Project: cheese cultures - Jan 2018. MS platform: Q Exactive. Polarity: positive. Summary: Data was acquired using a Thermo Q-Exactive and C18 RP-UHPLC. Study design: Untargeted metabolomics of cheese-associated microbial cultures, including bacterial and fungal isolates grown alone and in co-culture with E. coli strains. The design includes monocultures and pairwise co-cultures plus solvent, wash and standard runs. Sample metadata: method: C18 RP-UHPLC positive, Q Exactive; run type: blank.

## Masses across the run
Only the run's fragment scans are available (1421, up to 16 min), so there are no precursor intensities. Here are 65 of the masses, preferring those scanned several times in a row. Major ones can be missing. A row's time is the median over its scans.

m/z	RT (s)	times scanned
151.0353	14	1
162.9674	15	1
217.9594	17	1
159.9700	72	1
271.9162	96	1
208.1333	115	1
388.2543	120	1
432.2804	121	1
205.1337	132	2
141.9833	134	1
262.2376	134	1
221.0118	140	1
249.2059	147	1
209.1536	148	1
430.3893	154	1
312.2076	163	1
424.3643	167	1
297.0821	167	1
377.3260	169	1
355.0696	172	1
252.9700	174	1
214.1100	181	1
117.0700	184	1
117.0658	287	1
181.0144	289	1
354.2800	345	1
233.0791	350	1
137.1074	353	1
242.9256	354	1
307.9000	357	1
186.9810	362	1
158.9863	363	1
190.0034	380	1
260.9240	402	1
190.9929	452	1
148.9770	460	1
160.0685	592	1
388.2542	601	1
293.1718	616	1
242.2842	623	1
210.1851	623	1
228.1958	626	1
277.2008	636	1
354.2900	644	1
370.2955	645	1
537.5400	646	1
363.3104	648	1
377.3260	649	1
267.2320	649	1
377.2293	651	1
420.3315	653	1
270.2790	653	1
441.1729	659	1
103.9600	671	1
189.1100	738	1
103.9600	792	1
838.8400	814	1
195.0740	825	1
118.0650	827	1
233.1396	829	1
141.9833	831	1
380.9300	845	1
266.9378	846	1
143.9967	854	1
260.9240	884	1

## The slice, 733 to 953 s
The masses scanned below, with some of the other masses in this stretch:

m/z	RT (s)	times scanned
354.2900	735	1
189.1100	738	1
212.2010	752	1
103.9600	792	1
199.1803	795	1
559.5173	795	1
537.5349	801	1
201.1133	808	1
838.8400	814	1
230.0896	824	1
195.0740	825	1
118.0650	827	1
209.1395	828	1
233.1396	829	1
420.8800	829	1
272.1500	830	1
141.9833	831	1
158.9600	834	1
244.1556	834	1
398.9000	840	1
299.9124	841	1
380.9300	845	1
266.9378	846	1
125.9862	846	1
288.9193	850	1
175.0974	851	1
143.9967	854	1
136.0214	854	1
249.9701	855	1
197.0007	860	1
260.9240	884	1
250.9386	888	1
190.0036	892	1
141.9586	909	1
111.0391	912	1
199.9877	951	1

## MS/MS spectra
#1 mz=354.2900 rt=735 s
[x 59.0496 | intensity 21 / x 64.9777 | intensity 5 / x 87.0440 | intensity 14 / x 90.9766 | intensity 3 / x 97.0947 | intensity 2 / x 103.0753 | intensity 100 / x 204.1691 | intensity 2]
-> Unknown.

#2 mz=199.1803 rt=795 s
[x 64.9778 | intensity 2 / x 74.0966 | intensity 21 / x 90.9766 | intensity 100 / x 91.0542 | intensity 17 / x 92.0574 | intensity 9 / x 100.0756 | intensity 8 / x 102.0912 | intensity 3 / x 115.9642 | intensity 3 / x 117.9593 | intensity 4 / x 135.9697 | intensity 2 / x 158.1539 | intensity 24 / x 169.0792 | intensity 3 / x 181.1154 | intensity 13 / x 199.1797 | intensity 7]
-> Best ion formula, uncertain: C11H23N2O+. Much of the strong signal is not assigned to this ion.

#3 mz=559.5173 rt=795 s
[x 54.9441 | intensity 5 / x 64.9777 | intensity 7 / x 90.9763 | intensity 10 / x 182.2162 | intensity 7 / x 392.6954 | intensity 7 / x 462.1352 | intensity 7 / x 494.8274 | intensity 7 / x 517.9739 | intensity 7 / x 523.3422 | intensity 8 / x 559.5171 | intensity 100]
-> Likely inorganic or metal-containing ion. Confidence 0.65.

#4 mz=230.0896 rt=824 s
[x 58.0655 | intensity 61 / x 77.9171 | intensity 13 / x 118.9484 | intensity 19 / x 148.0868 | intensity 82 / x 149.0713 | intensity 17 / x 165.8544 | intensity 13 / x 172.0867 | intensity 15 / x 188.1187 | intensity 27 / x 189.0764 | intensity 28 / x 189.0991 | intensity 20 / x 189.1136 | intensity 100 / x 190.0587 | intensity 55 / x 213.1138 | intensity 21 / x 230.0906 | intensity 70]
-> Best ion formula, uncertain: C10H13N3NaO2+. Another ion of the same compound would help confirm this. Confidence 0.79.
Peak formulas, by exact mass:
  230.0906 C10H13N3NaO2+ (precursor)
  190.0587 C7H9N3NaO2+
  189.0764 C9H12NNaO2+•
  172.0867 C10H10N3+
  149.0713 C8H9N2O+
  148.0868 C8H10N3+
  58.0655 C3H8N+

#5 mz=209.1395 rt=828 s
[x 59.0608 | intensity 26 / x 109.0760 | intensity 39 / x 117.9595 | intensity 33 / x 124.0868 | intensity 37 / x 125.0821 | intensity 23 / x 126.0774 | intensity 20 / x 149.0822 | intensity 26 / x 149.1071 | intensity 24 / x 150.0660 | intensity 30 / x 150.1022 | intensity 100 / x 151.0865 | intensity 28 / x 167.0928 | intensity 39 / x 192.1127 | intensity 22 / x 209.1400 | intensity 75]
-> Composition C10H17N4O+; not identified further. Another ion of the same compound would help confirm this. Confidence 0.97.
Peak formulas, by exact mass:
  209.1400 C10H17N4O+ (precursor)
  192.1127 C10H14N3O+
  167.0928 C7H11N4O+
  151.0865 C8H11N2O+
  150.1022 C8H12N3+
  150.0660 C7H8N3O+
  149.1071 C9H13N2+
  149.0822 C7H9N4+
  125.0821 C5H9N4+
  124.0868 C6H10N3+
  109.0760 C6H9N2+
  59.0608 C2H7N2+

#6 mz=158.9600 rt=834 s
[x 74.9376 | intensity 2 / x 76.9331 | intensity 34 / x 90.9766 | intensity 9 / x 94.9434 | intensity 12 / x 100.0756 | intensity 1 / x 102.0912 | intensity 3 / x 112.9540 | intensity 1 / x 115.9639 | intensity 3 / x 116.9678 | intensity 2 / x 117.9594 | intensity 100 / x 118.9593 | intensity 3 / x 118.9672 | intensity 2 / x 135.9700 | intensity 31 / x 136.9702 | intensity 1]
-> Likely inorganic or metal-containing ion. Confidence 0.80.

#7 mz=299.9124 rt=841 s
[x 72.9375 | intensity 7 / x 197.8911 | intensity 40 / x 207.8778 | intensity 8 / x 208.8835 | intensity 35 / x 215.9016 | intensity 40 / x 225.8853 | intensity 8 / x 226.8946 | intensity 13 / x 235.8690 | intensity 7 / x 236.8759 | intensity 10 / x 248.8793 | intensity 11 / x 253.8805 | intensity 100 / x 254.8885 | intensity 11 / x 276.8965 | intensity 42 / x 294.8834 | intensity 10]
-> Likely inorganic or metal-containing ion. Confidence 0.80.

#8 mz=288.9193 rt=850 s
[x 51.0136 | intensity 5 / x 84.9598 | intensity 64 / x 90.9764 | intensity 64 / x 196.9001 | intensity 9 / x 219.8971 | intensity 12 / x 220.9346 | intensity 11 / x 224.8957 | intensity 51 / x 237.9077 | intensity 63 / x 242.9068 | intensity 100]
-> Likely inorganic or metal-containing ion. Confidence 0.80.

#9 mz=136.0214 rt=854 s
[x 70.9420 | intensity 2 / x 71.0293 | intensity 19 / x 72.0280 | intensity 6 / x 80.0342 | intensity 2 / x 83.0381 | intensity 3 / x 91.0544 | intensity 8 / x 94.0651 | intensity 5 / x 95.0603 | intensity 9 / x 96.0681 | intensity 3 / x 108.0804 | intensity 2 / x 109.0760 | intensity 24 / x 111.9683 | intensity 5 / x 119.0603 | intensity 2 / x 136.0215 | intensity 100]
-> Best ion formula, uncertain: C7H6NS+. The call may need more than this one scan.

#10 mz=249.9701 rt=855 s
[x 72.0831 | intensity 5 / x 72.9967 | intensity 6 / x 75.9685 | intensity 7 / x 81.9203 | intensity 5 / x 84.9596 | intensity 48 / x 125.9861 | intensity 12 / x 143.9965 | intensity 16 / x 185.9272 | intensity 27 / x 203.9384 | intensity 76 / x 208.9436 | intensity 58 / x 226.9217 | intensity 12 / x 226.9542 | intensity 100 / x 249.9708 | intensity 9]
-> Likely inorganic or metal-containing ion. Confidence 0.80.

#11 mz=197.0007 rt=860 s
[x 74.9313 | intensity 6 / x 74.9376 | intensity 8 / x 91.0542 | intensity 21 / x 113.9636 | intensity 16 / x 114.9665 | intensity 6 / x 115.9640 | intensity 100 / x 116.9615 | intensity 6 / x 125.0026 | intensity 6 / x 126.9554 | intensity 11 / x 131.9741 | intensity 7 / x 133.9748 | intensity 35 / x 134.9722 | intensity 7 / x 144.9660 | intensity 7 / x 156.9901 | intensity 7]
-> Likely inorganic or metal-containing ion. Confidence 0.80.

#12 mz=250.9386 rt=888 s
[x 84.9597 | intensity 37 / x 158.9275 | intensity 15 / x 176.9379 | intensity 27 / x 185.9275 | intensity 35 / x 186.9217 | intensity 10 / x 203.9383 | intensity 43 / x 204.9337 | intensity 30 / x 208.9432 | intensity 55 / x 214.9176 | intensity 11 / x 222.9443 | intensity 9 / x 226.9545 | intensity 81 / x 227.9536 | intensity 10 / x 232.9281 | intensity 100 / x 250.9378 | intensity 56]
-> Likely inorganic or metal-containing ion. Confidence 0.80.

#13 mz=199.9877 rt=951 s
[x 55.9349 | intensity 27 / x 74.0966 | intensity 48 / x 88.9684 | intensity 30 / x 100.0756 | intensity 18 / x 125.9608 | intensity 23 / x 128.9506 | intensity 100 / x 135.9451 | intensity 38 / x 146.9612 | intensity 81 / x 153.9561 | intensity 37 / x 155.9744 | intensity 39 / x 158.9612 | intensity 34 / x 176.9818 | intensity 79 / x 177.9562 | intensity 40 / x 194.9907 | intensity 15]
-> Likely inorganic or metal-containing ion. Confidence 0.80.

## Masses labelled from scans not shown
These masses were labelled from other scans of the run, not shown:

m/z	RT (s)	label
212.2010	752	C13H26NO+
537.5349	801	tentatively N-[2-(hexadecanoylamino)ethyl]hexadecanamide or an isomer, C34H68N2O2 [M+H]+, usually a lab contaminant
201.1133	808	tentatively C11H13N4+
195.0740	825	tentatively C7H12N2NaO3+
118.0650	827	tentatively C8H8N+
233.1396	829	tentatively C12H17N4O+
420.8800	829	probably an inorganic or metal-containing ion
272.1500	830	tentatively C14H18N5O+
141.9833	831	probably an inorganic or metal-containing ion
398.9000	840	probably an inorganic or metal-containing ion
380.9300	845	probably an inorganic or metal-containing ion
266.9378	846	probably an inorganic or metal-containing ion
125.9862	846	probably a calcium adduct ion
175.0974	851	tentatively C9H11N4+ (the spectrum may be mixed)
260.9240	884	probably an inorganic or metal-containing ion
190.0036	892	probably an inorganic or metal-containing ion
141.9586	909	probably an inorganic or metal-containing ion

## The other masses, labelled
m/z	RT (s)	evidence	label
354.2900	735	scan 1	unknown
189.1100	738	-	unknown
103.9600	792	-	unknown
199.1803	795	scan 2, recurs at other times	tentatively C11H23N2O+ (the spectrum may be mixed) (perhaps background, or a peak's tail)
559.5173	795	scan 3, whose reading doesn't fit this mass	unknown
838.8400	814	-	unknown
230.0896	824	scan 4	tentatively C10H13N3NaO2+
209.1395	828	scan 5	probably C10H17N4O+
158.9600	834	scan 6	probably an inorganic or metal-containing ion
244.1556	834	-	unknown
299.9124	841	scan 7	probably an inorganic or metal-containing ion
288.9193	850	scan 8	probably an inorganic or metal-containing ion
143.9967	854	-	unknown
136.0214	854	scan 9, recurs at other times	tentatively C7H6NS+ (perhaps background, or a peak's tail)
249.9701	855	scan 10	probably an inorganic or metal-containing ion
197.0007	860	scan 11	probably an inorganic or metal-containing ion
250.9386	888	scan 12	probably an inorganic or metal-containing ion
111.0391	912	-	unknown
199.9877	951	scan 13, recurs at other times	probably an inorganic or metal-containing ion (perhaps background, or a peak's tail)